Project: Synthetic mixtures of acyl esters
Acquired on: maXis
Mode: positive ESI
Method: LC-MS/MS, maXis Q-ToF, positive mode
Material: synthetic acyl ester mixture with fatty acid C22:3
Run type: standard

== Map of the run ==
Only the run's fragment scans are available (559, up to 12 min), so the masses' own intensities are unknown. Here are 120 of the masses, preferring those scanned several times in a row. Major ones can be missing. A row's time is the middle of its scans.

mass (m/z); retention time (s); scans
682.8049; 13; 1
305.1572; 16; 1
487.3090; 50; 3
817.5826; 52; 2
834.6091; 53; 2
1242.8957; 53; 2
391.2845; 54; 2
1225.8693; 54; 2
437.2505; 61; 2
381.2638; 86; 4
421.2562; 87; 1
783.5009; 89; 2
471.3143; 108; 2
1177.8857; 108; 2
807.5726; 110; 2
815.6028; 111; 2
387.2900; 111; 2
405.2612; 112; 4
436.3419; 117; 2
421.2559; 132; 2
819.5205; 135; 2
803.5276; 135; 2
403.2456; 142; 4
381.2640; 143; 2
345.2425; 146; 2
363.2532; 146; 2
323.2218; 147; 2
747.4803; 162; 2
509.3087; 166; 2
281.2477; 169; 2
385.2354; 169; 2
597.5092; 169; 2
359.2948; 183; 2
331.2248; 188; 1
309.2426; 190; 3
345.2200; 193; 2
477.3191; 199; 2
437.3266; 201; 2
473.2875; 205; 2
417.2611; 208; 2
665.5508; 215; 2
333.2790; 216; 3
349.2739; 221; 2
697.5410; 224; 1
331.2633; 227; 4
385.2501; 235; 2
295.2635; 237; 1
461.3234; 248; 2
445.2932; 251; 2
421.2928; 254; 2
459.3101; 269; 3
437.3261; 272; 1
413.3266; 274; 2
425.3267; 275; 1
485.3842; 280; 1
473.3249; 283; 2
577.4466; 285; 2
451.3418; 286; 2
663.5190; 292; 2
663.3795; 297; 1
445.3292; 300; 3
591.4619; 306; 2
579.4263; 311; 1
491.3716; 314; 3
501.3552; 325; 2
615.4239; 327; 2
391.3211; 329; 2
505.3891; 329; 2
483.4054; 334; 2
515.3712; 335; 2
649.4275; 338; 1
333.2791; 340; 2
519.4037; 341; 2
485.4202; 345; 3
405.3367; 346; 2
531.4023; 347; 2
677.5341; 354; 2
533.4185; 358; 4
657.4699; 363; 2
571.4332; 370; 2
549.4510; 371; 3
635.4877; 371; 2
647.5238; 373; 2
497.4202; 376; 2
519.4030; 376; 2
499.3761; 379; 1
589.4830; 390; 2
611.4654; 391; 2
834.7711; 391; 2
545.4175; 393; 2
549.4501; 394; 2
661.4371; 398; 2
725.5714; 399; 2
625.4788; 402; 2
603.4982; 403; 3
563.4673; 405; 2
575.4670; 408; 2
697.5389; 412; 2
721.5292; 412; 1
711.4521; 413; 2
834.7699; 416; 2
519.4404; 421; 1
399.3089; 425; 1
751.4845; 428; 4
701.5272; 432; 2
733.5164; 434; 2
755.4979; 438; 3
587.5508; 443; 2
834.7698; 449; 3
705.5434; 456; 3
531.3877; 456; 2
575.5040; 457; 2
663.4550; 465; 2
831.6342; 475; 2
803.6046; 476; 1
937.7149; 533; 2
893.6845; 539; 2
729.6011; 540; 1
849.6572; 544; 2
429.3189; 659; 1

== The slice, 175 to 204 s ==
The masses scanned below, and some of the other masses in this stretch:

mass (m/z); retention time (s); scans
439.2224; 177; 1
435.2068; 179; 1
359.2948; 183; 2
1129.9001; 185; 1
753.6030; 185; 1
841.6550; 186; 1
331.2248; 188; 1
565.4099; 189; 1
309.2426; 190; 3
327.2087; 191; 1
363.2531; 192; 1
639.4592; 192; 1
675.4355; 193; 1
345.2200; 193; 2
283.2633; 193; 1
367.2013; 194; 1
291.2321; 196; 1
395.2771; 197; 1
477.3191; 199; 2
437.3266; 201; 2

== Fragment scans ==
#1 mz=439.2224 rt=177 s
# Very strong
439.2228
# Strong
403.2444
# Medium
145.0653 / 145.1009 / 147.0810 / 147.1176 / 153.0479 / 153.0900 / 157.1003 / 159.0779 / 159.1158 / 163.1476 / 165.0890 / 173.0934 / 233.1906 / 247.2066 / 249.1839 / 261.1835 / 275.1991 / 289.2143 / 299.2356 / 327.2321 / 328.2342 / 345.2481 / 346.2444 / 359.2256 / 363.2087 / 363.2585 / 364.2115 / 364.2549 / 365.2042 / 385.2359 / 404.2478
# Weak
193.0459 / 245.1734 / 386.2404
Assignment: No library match. No formula scored well. Losses from the precursor: HCl to 403.2444.

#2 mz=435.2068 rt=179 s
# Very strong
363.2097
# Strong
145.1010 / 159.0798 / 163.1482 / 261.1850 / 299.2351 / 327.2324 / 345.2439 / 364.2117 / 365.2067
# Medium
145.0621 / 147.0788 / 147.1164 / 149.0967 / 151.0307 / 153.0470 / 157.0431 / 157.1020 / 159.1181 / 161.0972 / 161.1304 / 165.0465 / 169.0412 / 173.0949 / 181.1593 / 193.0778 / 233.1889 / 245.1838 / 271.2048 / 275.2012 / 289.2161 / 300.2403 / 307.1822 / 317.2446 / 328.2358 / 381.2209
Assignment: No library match. No formula scored well. By mass alone: 159.0798 C11H11O+.

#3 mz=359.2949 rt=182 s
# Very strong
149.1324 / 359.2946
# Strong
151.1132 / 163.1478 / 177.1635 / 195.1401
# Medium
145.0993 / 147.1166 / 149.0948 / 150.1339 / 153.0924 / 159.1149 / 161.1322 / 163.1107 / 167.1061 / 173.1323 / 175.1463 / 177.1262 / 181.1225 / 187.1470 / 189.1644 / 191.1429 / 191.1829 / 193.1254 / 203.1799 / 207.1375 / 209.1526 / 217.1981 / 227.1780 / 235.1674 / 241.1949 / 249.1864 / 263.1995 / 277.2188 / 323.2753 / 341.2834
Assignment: Tentatively Lithocholic acid, CC(CCC(=O)O)C1CCC2C3CCC4CC(O)CCC4(C)C3CCC12C or a related isomer (C24H40O3, [M+H-H2O]+). Estimated probability 0.68. Class: Steroids and steroid derivatives.
Peaks: 163.1107 C11H15O+ (C13H24O lost); 167.1061 C10H15O2+ (C14H24 lost); 173.1323 C13H17+ (C11H22O2 lost); 177.1262 C12H17O+ (C12H22O lost); 177.1635 C13H21+ (C11H18O2 lost); 181.1225 C11H17O2+ (C13H22 lost); 187.1470 C14H19+ (C10H20O2 lost); 189.1644 C14H21+ (C10H18O2 lost); 191.1429 C13H19O+ (C11H20O lost); 203.1799 C15H23+ (C9H16O2 lost); 207.1375 C13H19O2+ (C11H20 lost); 209.1526 C13H21O2+ (C11H18 lost); 241.1949 C18H25+ (C6H14O2 lost); 263.1995 C17H27O2+ (C7H12 lost); 341.2834 C24H37O+ (H2O lost); 359.2946 C24H39O2+ precursor

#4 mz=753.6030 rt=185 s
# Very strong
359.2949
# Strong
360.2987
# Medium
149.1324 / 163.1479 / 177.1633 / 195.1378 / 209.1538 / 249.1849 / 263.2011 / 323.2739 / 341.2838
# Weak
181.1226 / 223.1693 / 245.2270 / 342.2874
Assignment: Comes out with scan 3, and together they fit one molecule, C24H40O3, as [M+H-H2O]+ there and [2M+H]+ here. That would make the ion C48H81O6+.
Peaks: 177.1633 C13H21+; 181.1226 C11H17O2+; 195.1378 C12H19O2+; 209.1538 C13H21O2+; 223.1693 C14H23O2+; 245.2270 C18H29+; 249.1849 C16H25O2+; 263.2011 C17H27O2+; 323.2739 C24H35+; 341.2838 C24H37O+; 359.2949 C24H39O2+

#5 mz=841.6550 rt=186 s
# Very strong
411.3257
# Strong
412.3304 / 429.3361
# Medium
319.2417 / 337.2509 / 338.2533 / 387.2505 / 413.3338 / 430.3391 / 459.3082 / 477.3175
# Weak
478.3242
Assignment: Ion formula probably C52H89O8+. Estimated probability 0.55.
Peaks: 319.2417 C24H31+; 411.3257 C28H43O2+; 429.3361 C28H45O3+

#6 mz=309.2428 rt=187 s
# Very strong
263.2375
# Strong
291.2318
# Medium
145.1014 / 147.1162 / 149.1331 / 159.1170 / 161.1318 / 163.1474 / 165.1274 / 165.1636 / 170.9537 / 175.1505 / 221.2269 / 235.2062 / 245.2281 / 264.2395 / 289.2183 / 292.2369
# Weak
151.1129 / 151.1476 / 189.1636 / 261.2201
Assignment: C19H33O3+; most likely C19H32O3 as [M+H]+. No structure assigned. Estimated probability 0.82.
Peaks: 151.1476 C11H19+ (C8H14O3 lost); 165.1274 C11H17O+ (C8H16O2 lost); 165.1636 C12H21+ (C7H12O3 lost); 189.1636 C14H21+ (C5H12O3 lost); 221.2269 C16H29+ (C3H4O3 lost); 235.2062 C16H27O+ (C3H6O2 lost); 261.2201 C18H29O+ (CH4O2 lost); 263.2375 C18H31O+ (CH2O2 lost); 291.2318 C19H31O2+ (H2O lost)

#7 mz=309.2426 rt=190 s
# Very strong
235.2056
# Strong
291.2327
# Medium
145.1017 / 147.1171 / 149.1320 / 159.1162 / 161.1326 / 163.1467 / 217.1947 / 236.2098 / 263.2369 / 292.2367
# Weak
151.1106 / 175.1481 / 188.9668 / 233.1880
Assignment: C19H33O3+; most likely C19H32O3 as [M+H]+. No structure assigned. Estimated probability 0.79.
Peaks: 151.1106 C10H15O+ (C9H18O2 lost); 175.1481 C13H19+ (C6H14O3 lost); 217.1947 C16H25+ (C3H8O3 lost); 235.2056 C16H27O+ (C3H6O2 lost); 263.2369 C18H31O+ (CH2O2 lost)

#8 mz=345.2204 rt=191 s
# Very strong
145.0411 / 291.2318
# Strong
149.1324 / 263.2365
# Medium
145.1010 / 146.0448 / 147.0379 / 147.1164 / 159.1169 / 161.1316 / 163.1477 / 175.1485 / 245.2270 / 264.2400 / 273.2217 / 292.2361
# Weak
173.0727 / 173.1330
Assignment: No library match. No formula scored well.

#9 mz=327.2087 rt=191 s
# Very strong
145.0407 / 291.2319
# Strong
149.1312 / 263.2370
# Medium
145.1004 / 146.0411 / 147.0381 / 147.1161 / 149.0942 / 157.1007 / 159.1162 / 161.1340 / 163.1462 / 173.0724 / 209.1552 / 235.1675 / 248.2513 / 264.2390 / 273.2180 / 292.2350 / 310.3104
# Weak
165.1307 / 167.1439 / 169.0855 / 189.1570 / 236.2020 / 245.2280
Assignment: Ion formula probably C19H32ClO2+. Estimated probability 0.55.
Peaks: 145.0407 C7H10ClO+ (C12H22O lost); 157.1007 C12H13+; 173.0724 C9H14ClO+ (C10H18O lost); 263.2370 C18H31O+ (CHClO lost); 291.2319 C19H31O2+ (HCl lost)

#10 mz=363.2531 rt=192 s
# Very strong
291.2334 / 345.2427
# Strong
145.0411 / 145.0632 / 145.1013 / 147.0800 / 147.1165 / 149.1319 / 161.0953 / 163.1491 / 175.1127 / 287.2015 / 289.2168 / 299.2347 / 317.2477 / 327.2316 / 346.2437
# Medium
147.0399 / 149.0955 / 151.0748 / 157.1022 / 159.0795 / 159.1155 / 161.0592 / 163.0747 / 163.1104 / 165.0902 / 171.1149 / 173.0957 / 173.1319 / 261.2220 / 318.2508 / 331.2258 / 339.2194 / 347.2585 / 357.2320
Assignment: The ion is C22H35O4+. Estimated probability 0.99.
Peaks: 147.0800 C10H11O+; 149.0955 C10H13O+; 151.0748 C9H11O2+; 159.0795 C11H11O+; 161.0592 C10H9O2+; 161.0953 C11H13O+; 163.0747 C10H11O2+; 165.0902 C10H13O2+ (C12H22O2 lost); 173.0957 C12H13O+ (C10H22O3 lost); 173.1319 C13H17+ (C9H18O4 lost); 289.2168 C19H29O2+ (C3H6O2 lost); 317.2477 C21H33O2+ (CH2O2 lost); 327.2316 C22H31O2+ (2 H2O lost); 331.2258 C21H31O3+ (CH4O lost); 345.2427 C22H33O3+ (H2O lost)

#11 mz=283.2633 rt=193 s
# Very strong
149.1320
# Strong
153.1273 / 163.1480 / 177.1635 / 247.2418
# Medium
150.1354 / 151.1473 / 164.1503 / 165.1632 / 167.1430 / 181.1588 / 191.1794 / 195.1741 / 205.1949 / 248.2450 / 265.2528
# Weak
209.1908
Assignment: C18H35O2+; most likely C18H34O2 as [M+H]+. No structure assigned. Estimated probability 0.99. Class: Fatty Acyls.
Peaks: 151.1473 C11H19+ (C7H16O2 lost); 153.1273 C10H17O+ (C8H18O lost); 165.1632 C12H21+ (C6H14O2 lost); 167.1430 C11H19O+ (C7H16O lost); 181.1588 C12H21O+ (C6H14O lost); 195.1741 C13H23O+ (C5H12O lost); 205.1949 C15H25+; 247.2418 C18H31+ (2 H2O lost); 265.2528 C18H33O+ (H2O lost)

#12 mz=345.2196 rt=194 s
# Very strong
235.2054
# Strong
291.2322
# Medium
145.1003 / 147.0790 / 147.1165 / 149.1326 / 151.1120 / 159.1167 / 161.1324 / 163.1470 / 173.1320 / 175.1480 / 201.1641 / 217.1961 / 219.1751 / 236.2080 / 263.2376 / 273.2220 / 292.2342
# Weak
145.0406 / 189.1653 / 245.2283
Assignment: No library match. No formula scored well. By mass alone: 173.1320 C13H17+, 151.1120 C10H15O+.

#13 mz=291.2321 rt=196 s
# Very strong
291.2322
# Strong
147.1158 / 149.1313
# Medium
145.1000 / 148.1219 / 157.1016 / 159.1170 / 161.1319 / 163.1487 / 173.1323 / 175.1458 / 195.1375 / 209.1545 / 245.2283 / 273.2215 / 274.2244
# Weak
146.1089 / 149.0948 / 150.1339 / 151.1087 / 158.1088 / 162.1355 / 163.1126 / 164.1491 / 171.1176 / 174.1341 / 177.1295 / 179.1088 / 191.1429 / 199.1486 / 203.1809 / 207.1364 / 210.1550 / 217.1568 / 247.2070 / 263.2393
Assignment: The ion is C19H31O2+. Estimated probability 1.00.
Chance of each structure for C19H30O2 [M+H]+: androst-5-en-3beta,17beta-diol, CC12CCC(O)CC1=CCC1C2CCC2(C)C(O)CCC12: 0.26; 4-Androstenediol, CC12CCC(O)C=C1CCC1C2CCC2(C)C(O)CCC12: 0.17; C=CC1(C)CCC2(O1)C(=O)CCC1C(C)(C)CCCC12C: 0.10; C=CC1(C)COC2(C1)C(=O)CCC1C(C)(C)CCCC12C: 0.09; Dihydrotestosterone, CC12CCC3C(CCC4CC(=O)CCC43C)C1CCC2O: 0.03; not listed: 0.35
Peaks: 157.1016 C12H13+; 173.1323 C13H17+ (C6H14O2 lost); 191.1429 C13H19O+ (C6H12O lost); 195.1375 C12H19O2+ (C7H12 lost); 273.2215 C19H29O+ (H2O lost); 291.2322 C19H31O2+ precursor

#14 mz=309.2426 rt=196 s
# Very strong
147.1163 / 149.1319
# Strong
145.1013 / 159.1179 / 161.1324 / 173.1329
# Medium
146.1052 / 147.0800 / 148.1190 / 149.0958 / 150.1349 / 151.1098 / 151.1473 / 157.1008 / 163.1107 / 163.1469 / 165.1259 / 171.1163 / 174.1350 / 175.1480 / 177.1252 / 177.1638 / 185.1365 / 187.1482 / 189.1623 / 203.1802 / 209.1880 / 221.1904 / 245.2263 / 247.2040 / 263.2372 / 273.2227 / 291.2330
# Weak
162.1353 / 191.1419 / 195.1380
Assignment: C19H33O3+; most likely C19H32O3 as [M+H]+. No structure assigned. Estimated probability 0.75.
Peaks: 147.0800 C10H11O+; 149.0958 C10H13O+ (C9H20O2 lost); 151.1473 C11H19+ (C8H14O3 lost); 157.1008 C12H13+; 163.1107 C11H15O+ (C8H18O2 lost); 175.1480 C13H19+ (C6H14O3 lost); 177.1638 C13H21+ (C6H12O3 lost); 191.1419 C13H19O+ (C6H14O2 lost); 195.1380 C12H19O2+ (C7H14O lost); 221.1904 C15H25O+ (C4H8O2 lost); 245.2263 C18H29+ (CH2O2 + H2O lost); 263.2372 C18H31O+ (CH2O2 lost)

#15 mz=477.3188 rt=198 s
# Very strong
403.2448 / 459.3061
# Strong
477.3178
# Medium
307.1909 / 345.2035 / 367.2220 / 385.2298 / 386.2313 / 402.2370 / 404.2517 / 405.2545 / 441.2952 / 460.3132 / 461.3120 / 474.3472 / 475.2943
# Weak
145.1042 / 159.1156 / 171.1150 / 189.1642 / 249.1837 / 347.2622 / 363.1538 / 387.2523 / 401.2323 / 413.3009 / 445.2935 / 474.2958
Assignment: Ion formula probably C26H46NaO6+. Estimated probability 0.72.
Peaks: 189.1642 C14H21+; 249.1837 C16H25O2+; 307.1909 C18H27O4+; 345.2035 C19H30NaO4+ (C7H16O2 lost); 403.2448 C22H36NaO5+ (C4H10O lost); 404.2517 C22H37NaO5+•; 413.3009 C25H42NaO3+ (CH2O2 + H2O lost); 477.3178 C26H46NaO6+ precursor

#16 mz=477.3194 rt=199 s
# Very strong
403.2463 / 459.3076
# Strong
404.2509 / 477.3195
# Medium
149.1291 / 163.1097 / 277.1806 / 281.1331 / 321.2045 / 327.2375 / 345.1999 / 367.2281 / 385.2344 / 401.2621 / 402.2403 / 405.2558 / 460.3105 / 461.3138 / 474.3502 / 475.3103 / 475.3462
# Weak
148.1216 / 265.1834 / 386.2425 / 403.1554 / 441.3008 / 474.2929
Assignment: Ion formula probably C26H46NaO6+.

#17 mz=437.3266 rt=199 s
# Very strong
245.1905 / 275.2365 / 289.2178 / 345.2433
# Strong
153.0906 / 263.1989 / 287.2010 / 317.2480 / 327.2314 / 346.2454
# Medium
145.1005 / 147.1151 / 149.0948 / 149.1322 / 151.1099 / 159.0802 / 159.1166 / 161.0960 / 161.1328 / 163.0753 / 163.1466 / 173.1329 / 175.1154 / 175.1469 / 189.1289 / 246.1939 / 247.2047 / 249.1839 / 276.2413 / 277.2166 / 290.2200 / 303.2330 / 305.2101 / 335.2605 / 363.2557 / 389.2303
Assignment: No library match. No formula scored well.

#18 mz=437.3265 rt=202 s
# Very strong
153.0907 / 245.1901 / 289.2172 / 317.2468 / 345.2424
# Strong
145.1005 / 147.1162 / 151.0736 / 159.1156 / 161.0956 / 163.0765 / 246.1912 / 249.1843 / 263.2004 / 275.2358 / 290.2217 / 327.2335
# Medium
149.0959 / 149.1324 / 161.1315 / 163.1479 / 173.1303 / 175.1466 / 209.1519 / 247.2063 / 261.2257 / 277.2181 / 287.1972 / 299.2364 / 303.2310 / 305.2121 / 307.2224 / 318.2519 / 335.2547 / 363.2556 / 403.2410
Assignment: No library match. No formula scored well. By mass alone: 161.0956 C11H13O+, 153.0907 C9H13O2+, 149.0959 C10H13O+.

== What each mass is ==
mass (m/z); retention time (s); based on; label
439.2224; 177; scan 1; unknown
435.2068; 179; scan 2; unknown
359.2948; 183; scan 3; tentatively Lithocholic acid or an isomer, C24H40O3 [M+H-H2O]+
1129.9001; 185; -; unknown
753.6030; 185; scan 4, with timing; probably [2M+H]+ of the molecule that gives 359.2948 (tentatively Lithocholic acid or an isomer)
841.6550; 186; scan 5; tentatively C52H89O8+
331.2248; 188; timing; probably [M+Na]+ of the molecule that gives 309.2426 (C19H32O3)
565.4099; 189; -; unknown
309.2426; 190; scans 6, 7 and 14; probably C19H32O3 [M+H]+
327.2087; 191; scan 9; tentatively C19H32ClO2+
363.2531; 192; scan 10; C22H35O4+
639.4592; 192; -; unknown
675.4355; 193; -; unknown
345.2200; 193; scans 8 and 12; unknown
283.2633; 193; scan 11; probably C18H34O2 [M+H]+
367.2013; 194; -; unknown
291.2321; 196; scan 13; C19H31O2+
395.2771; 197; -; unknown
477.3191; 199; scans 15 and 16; tentatively C26H46NaO6+
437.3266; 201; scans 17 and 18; unknown

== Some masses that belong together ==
- At 183 s, 2 masses probably come from one molecule, tentatively Lithocholic acid or an isomer (C24H40O3): 359.2948 [M+H-H2O]+ and 753.6030 [2M+H]+.
- At 190 s, 2 masses probably come from one molecule, C19H32O3: 309.2426 [M+H]+ and 331.2248 [M+Na]+.